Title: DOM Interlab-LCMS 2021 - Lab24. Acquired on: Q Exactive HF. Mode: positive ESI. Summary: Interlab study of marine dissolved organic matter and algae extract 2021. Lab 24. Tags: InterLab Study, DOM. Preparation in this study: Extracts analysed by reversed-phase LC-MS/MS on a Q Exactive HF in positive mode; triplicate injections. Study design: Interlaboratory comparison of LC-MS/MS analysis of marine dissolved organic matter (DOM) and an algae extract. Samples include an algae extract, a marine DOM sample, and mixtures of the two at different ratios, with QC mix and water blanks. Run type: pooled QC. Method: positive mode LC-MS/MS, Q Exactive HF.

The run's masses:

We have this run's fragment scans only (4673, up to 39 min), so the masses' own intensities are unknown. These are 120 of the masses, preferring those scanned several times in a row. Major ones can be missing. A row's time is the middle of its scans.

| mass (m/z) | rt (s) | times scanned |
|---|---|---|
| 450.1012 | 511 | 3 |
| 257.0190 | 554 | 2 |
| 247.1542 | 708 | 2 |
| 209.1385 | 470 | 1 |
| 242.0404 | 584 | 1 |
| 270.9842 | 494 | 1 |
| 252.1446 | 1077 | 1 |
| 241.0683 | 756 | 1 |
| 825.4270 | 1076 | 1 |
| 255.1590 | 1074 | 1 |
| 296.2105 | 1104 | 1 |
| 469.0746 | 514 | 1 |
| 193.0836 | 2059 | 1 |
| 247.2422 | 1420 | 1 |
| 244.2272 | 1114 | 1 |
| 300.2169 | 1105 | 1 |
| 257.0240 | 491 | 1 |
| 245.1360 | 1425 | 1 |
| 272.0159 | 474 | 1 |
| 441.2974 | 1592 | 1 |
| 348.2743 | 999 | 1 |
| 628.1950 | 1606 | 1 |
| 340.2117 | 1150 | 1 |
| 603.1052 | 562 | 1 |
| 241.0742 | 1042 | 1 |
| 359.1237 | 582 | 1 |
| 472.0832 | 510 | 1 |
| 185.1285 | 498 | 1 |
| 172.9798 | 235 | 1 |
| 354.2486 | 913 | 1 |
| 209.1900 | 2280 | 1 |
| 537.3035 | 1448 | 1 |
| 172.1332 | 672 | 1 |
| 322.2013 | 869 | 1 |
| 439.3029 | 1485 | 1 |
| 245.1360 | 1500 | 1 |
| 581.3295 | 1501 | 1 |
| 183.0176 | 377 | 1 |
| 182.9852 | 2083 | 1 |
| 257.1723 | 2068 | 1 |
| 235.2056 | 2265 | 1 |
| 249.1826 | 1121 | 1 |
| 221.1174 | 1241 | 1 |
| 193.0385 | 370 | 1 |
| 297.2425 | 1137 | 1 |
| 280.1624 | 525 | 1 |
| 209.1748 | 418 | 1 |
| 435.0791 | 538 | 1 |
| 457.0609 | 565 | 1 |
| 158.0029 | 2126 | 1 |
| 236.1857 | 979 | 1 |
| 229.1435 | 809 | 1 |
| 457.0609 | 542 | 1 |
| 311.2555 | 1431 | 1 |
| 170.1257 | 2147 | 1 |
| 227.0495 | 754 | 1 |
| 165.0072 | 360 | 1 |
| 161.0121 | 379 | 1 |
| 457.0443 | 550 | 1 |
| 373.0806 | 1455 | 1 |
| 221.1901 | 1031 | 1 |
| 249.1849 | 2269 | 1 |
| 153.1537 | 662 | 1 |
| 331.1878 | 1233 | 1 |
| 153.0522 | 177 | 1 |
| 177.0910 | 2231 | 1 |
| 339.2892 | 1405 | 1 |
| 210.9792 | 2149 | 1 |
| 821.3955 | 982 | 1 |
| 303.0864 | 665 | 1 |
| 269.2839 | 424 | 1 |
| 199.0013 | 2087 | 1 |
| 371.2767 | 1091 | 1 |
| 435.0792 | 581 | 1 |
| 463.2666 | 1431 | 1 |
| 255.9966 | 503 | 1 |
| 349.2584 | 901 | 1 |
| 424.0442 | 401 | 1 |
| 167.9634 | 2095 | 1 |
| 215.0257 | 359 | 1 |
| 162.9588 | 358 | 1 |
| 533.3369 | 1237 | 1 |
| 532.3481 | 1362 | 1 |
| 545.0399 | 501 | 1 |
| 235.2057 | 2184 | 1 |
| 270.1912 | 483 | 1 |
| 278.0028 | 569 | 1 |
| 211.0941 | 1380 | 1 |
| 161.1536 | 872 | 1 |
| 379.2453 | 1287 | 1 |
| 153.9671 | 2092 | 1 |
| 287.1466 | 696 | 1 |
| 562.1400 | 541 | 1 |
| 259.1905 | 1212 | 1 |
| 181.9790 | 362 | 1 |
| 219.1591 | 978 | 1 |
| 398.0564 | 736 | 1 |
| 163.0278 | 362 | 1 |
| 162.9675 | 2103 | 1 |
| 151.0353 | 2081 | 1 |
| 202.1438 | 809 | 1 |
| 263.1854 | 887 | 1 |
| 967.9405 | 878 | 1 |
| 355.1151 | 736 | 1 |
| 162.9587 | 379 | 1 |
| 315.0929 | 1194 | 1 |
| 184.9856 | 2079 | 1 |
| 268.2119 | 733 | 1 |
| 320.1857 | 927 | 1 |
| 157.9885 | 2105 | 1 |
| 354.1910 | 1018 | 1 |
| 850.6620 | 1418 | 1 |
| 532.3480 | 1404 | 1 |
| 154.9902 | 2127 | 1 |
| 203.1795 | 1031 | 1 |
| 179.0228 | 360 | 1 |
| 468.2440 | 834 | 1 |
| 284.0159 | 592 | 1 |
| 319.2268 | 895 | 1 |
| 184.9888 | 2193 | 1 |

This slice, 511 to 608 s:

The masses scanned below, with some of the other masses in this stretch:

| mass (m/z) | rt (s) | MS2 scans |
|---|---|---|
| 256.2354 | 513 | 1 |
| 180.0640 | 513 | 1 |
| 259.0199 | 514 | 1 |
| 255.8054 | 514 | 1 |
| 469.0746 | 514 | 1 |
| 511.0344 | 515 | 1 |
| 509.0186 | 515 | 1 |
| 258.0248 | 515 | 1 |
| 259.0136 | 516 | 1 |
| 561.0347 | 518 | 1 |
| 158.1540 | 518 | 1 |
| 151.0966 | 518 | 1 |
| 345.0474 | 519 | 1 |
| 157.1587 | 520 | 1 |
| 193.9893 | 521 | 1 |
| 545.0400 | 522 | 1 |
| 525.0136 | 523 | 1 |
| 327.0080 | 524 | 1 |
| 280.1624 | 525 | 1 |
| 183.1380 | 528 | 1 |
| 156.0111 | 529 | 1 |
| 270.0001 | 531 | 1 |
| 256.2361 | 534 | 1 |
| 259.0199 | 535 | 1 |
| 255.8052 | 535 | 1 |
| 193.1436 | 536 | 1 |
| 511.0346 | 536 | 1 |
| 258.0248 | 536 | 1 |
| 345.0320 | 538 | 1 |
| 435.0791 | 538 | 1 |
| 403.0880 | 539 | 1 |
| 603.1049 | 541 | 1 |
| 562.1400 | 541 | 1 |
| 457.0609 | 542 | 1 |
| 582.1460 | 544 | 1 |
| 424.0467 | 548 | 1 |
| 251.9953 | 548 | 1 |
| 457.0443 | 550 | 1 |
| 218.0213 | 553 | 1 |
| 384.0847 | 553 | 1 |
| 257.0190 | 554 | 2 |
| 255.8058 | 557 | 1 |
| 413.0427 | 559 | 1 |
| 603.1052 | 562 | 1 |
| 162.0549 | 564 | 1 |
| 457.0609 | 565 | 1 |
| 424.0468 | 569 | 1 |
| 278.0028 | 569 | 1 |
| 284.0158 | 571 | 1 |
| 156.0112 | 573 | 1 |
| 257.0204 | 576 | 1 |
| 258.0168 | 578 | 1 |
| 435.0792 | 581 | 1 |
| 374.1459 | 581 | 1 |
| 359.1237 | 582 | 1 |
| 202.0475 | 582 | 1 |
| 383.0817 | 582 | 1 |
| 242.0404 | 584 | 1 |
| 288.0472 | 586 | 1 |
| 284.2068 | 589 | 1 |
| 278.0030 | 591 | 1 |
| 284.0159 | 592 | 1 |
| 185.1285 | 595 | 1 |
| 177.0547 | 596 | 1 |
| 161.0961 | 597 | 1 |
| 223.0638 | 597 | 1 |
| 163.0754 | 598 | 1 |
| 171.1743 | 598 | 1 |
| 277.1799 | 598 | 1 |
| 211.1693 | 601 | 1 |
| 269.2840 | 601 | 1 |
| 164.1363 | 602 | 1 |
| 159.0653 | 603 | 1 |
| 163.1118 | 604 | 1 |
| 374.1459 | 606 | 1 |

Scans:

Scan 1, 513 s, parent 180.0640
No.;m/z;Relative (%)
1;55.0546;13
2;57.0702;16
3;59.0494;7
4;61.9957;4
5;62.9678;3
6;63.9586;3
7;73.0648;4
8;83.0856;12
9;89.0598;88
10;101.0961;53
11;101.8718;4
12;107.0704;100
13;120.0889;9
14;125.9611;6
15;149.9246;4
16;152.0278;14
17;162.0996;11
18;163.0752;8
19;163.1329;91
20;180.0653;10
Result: Fragments with one fitting formula: 107.0704 C4H11O3+, 89.0598 C4H9O2+, 83.0856 C6H11+, 59.0494 C3H7O+, 57.0702 C4H9+, 55.0546 C4H7+.

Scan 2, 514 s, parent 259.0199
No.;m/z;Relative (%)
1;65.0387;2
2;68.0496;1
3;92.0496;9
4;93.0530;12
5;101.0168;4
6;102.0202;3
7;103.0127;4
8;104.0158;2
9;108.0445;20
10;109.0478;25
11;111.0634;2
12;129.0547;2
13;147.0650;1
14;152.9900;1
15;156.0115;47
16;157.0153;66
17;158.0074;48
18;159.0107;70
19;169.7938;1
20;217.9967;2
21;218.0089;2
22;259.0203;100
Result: Not annotated.

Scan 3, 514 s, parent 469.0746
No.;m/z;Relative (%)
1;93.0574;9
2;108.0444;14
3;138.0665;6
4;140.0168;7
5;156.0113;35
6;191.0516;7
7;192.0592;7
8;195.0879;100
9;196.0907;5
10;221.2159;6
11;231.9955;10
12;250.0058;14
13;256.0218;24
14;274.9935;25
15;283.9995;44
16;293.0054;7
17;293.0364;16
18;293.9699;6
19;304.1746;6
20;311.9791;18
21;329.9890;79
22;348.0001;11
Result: Fragments with one fitting formula: 138.0665 C6H8N3O+, 108.0444 C6H6NO+.

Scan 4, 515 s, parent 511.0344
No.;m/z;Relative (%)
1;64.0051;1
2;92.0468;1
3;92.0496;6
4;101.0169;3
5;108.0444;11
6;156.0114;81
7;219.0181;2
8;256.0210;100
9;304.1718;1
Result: Possibly a dimer of the ion at 256.0210. Fragments with one fitting formula: 108.0444 C6H6NO+, 92.0496 C6H6N+.

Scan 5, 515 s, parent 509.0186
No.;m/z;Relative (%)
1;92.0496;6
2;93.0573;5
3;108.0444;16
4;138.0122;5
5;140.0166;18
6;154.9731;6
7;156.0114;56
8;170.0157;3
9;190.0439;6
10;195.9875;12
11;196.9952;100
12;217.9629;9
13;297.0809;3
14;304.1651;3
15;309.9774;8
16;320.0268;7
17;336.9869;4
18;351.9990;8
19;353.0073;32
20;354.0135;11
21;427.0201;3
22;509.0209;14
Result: Fragments with one fitting formula: 108.0444 C6H6NO+, 92.0496 C6H6N+.

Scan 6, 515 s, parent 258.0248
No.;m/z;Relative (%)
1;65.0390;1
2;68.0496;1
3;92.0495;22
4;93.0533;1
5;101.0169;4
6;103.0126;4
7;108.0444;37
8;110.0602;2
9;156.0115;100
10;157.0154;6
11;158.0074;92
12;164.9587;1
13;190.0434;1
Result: Unassigned.

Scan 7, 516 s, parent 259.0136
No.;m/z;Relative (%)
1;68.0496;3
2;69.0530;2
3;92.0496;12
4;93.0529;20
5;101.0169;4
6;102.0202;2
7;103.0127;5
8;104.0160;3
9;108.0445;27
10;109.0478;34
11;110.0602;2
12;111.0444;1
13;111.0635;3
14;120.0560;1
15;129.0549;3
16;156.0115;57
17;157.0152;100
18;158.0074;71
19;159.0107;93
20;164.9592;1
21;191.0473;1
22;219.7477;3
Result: Fragments with one fitting formula: 108.0445 C6H6NO+, 92.0496 C6H6N+.

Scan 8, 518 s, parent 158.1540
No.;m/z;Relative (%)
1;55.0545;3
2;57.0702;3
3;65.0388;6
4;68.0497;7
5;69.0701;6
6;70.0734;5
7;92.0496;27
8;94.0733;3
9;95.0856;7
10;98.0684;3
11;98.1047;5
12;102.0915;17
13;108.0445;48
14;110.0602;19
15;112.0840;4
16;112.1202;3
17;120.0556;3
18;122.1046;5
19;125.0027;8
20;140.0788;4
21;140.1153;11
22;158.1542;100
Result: Likely formula C9H19NO ([M+H]+, ion C9H20NO+).

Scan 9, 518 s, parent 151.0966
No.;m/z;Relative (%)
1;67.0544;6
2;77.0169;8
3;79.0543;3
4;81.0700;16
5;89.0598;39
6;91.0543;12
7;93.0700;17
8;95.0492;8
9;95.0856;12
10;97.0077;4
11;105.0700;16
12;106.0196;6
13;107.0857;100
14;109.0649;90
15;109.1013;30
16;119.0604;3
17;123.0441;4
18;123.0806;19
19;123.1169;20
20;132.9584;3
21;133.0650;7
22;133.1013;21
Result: Likely formula C6H14O4 ([M+H]+, ion C6H15O4+). Some main peaks are unassigned, so the spectrum may be mixed.

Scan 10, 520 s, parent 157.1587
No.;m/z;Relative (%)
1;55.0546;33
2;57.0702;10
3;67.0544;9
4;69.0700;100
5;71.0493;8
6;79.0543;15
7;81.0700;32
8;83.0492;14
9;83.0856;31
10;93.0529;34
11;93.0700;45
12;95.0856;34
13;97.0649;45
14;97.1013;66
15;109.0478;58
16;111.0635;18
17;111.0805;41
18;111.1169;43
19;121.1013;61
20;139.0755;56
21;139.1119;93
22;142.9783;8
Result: Likely formula C10H20O ([M+H]+, ion C10H21O+). Some main peaks are unassigned, so the spectrum may be mixed.

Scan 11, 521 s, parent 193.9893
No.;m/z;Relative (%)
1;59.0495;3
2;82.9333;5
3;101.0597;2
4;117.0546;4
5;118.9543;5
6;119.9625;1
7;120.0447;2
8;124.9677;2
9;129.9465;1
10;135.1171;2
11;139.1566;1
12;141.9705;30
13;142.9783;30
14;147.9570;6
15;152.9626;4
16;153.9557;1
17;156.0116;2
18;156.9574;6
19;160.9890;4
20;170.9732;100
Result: Reads as inorganic or metal-containing ion. Confidence 0.80.

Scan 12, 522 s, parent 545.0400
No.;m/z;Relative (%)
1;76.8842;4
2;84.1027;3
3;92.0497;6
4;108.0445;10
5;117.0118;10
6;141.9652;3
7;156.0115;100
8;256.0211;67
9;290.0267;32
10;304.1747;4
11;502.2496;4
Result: Fragments with one fitting formula: 108.0445 C6H6NO+, 92.0497 C6H6N+.

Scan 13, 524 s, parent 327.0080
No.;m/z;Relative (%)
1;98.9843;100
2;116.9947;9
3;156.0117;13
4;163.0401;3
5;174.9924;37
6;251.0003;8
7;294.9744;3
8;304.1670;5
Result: Best ion formula, uncertain: C9H19Cl3O4P+. Confidence 0.88. Class: Organic phosphoric acids and derivatives.

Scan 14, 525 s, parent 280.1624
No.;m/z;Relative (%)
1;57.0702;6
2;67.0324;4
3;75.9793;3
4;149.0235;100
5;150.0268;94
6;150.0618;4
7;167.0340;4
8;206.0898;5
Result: [M+H]+ of C16H22O4; a weak lead is Dibutyl phthalate, CCCCOC(=O)c1ccccc1C(=O)OCCCC or something close to it. What was isolated is the M+1 isotope of that ion. Confidence 0.52.

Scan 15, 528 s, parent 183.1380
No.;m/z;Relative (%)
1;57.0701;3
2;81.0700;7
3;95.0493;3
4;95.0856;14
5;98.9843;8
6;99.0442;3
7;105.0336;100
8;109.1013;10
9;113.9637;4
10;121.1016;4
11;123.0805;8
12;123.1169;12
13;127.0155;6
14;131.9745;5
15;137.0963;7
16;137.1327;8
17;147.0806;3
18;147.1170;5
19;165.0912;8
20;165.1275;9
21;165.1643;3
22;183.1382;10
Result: Likely formula C11H18O2 ([M+H]+, ion C11H19O2+). Some main peaks are unassigned, so the spectrum may be mixed.

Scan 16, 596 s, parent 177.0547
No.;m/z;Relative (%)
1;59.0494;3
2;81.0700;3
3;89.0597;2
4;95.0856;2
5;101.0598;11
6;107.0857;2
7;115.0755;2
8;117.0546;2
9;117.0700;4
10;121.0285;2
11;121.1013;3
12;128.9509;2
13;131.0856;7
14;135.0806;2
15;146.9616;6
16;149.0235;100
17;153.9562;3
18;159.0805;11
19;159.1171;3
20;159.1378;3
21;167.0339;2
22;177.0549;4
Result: [M+H-H2O]+ of C10H10O4; a weak lead is Monoethyl phthalate, CCOC(=O)c1ccccc1C(=O)O or something close to it. Confidence 0.61.
Chance of each structure for C10H10O4 [M+H-H2O]+: Monoethyl phthalate, CCOC(=O)c1ccccc1C(=O)O 27% | something else 73%
Fragment ions: m/z 177.0549 C10H9O3+ (precursor) | m/z 149.0235 C8H5O3+

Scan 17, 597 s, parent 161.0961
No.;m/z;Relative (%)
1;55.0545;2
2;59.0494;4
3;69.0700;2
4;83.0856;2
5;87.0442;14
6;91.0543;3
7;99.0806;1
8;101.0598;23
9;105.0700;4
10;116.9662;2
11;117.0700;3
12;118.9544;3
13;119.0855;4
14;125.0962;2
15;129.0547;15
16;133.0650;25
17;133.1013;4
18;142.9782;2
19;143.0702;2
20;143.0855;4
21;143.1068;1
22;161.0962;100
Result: Ion formula C11H13O+; adduct and structure open.

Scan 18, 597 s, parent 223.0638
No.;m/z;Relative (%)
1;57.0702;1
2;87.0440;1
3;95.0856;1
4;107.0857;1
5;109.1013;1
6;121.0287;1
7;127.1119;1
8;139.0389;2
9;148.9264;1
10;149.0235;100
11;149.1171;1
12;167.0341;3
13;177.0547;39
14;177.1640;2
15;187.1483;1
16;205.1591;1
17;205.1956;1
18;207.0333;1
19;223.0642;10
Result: Probably not a sample metabolite as such: calcium adduct ion, CaC10H15O3+. Confidence 0.57.

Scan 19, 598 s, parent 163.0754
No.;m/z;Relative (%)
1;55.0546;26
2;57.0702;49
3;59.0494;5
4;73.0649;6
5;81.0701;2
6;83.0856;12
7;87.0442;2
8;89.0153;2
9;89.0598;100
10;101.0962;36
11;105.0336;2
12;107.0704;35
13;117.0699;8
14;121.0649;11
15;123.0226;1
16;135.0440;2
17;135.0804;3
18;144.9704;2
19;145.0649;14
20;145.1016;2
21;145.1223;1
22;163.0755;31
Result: Ion formula C10H11O2+; adduct and structure open.

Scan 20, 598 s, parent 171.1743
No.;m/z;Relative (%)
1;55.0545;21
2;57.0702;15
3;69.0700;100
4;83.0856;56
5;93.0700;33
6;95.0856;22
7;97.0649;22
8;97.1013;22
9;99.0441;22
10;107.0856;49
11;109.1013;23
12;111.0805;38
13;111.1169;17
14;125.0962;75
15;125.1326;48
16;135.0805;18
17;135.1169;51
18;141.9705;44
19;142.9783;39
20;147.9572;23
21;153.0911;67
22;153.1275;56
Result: Likely formula C11H22O ([M+H]+, ion C11H23O+). Some main peaks are unassigned, so the spectrum may be mixed.

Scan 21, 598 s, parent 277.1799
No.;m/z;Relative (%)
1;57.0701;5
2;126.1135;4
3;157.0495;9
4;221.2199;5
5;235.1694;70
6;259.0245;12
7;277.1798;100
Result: Best ion formula, uncertain: C17H25O3+. Confidence 0.85.
Chance of each structure for C17H24O3 [M+H]+: (2,6-ditert-butyl-4-formylphenyl) acetate, CC(=O)Oc1c(C(C)(C)C)cc(C=O)cc1C(C)(C)C 14% | something else 86%
Fragment ions: m/z 277.1798 C17H25O3+ (precursor) | m/z 235.1694 C15H23O2+ | m/z 57.0701 C4H9+

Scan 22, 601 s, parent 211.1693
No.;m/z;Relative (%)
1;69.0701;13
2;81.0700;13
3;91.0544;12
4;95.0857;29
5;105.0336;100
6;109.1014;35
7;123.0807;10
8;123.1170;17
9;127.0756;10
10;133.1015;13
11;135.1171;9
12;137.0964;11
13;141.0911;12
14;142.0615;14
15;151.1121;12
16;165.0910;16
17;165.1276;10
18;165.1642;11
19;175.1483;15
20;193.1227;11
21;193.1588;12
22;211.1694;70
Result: Ion formula C13H23O2+; adduct and structure open. Confidence 1.00.
Fragment ions: m/z 211.1694 C13H23O2+ (precursor) | m/z 193.1588 C13H21O+ | m/z 175.1483 C13H19+ | m/z 165.1642 C12H21+ | m/z 165.1276 C11H17O+ | m/z 151.1121 C10H15O+ | m/z 141.0911 C8H13O2+ | m/z 137.0964 C9H13O+ | m/z 135.1171 C10H15+ | m/z 133.1015 C10H13+ | m/z 127.0756 C7H11O2+ | m/z 123.1170 C9H15+ | m/z 123.0807 C8H11O+ | m/z 109.1014 C8H13+ | m/z 95.0857 C7H11+ | m/z 91.0544 C7H7+ | m/z 81.0700 C6H9+ | m/z 69.0701 C5H9+

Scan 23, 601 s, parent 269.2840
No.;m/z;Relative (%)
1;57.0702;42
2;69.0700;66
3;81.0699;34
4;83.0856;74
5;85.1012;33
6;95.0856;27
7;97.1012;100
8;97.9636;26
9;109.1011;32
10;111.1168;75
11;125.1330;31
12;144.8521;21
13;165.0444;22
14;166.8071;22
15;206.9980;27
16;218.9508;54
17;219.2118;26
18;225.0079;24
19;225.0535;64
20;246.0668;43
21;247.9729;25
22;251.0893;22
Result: A weak lead: FOH 18:1, C18H36O, [M+H]+. Confidence 0.53.
Fragment ions: m/z 125.1330 C9H17+ | m/z 111.1168 C8H15+ | m/z 109.1011 C8H13+ | m/z 97.1012 C7H13+ | m/z 95.0856 C7H11+ | m/z 85.1012 C6H13+ | m/z 83.0856 C6H11+ | m/z 81.0699 C6H9+ | m/z 69.0700 C5H9+ | m/z 57.0702 C4H9+

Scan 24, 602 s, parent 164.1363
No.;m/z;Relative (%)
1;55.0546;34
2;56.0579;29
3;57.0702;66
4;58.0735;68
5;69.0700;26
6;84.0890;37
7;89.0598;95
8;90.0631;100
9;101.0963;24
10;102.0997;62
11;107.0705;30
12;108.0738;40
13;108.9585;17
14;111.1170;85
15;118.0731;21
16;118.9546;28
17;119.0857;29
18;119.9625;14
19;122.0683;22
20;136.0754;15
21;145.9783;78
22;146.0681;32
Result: Mass differences fit C4H8 to 108.0738.

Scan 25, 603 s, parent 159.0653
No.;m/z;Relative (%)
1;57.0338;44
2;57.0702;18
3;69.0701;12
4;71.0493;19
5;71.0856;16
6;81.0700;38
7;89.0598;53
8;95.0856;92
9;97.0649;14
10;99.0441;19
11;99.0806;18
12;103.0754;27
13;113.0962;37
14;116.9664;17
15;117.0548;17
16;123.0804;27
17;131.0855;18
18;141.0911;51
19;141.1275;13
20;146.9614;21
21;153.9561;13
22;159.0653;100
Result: Likely formula C7H10O4 ([M+H]+, ion C7H11O4+). Confidence 0.84.
Fragment ions: m/z 159.0653 C7H11O4+ (precursor) | m/z 117.0548 C5H9O3+ | m/z 103.0754 C5H11O2+ | m/z 99.0441 C5H7O2+ | m/z 97.0649 C6H9O+ | m/z 89.0598 C4H9O2+ | m/z 81.0700 C6H9+ | m/z 71.0856 C5H11+ | m/z 71.0493 C4H7O+ | m/z 69.0701 C5H9+ | m/z 57.0702 C4H9+ | m/z 57.0338 C3H5O+

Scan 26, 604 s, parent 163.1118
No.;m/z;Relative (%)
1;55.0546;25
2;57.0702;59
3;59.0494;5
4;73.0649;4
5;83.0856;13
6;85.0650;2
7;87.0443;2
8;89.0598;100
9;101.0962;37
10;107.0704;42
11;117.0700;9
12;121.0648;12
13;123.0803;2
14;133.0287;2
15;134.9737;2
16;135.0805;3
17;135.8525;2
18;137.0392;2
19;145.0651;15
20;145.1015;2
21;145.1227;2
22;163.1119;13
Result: Ion formula C11H15O+; adduct and structure open.

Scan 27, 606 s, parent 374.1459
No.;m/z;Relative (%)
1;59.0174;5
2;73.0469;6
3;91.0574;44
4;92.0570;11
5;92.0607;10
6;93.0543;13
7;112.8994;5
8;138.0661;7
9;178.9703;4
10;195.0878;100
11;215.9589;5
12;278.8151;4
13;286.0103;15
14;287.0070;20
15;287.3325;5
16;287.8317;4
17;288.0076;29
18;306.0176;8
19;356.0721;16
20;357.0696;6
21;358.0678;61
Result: Fragments with one fitting formula: 138.0661 C6H8N3O+, 93.0543 C3H9O3+.

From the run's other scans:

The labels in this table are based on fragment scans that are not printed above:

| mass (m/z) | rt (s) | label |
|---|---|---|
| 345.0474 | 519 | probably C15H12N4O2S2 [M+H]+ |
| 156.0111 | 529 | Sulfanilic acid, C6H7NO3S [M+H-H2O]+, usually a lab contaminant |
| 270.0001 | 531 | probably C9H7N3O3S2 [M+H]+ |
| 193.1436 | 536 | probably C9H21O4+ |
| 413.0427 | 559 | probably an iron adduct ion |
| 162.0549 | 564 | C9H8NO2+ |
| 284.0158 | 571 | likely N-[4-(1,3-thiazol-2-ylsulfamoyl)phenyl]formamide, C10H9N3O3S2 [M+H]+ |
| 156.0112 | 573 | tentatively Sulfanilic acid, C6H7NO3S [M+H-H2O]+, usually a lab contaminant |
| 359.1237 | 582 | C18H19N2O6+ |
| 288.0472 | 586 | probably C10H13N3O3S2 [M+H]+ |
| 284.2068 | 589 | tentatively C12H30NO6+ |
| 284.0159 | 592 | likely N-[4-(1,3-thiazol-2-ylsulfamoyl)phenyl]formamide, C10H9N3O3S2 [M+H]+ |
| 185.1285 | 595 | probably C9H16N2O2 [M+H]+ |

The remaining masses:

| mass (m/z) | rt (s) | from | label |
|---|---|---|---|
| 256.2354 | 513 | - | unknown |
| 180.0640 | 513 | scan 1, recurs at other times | unknown (perhaps background, or a peak's tail) |
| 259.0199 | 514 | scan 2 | unknown |
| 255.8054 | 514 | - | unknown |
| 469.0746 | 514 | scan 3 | unknown |
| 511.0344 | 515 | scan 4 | unknown |
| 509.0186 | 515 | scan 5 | unknown |
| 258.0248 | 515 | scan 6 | unknown |
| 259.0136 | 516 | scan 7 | unknown |
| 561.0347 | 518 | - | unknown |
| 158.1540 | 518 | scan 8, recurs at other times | probably C9H19NO [M+H]+ (perhaps background, or a peak's tail) |
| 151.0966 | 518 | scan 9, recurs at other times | probably C6H14O4 [M+H]+ (the spectrum may be mixed) (perhaps background, or a peak's tail) |
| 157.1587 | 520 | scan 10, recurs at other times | probably C10H20O [M+H]+ (the spectrum may be mixed) (perhaps background, or a peak's tail) |
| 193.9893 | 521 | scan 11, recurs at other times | probably an inorganic or metal-containing ion (perhaps background, or a peak's tail) |
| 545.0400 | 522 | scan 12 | unknown |
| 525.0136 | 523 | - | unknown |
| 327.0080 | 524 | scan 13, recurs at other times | tentatively C9H19Cl3O4P+ (perhaps background, or a peak's tail) |
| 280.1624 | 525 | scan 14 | perhaps an isotope peak of C16H23O4+ |
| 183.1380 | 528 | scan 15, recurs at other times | probably C11H18O2 [M+H]+ (the spectrum may be mixed) (perhaps background, or a peak's tail) |
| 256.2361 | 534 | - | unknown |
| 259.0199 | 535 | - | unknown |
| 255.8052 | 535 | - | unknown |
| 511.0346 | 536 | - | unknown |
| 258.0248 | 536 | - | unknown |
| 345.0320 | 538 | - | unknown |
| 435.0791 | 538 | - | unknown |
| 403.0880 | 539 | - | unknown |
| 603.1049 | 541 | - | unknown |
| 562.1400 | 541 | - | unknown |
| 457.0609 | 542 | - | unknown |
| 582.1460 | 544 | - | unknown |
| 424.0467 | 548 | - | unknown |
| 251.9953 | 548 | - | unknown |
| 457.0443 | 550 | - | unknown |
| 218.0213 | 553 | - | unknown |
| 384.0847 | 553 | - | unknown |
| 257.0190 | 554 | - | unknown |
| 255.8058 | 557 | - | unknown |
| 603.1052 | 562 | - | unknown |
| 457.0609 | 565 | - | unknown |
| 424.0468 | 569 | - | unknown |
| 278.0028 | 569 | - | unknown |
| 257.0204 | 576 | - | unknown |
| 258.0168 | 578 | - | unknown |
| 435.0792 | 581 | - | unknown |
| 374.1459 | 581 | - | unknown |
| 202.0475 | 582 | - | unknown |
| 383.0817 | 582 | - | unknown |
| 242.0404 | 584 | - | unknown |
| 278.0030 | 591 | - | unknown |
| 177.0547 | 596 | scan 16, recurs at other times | tentatively Monoethyl phthalate or an isomer, C10H10O4 [M+H-H2O]+, usually a lab contaminant (perhaps background, or a peak's tail) |
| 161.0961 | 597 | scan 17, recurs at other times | probably C11H13O+ (perhaps background, or a peak's tail) |
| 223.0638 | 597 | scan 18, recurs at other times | probably a calcium adduct ion (perhaps background, or a peak's tail) |
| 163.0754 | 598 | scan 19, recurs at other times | probably C10H11O2+ (perhaps background, or a peak's tail) |
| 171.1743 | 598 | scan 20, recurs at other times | probably C11H22O [M+H]+ (the spectrum may be mixed) (perhaps background, or a peak's tail) |
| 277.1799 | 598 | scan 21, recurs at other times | tentatively C17H25O3+ (perhaps background, or a peak's tail) |
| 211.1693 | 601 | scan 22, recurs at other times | C13H23O2+ (perhaps background, or a peak's tail) |
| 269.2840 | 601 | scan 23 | tentatively FOH 18:1, C18H36O [M+H]+ |
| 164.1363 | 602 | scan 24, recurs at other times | unknown (perhaps background, or a peak's tail) |
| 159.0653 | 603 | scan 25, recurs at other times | probably C7H10O4 [M+H]+ (perhaps background, or a peak's tail) |
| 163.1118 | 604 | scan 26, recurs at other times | probably C11H15O+ (perhaps background, or a peak's tail) |
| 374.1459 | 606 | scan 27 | unknown |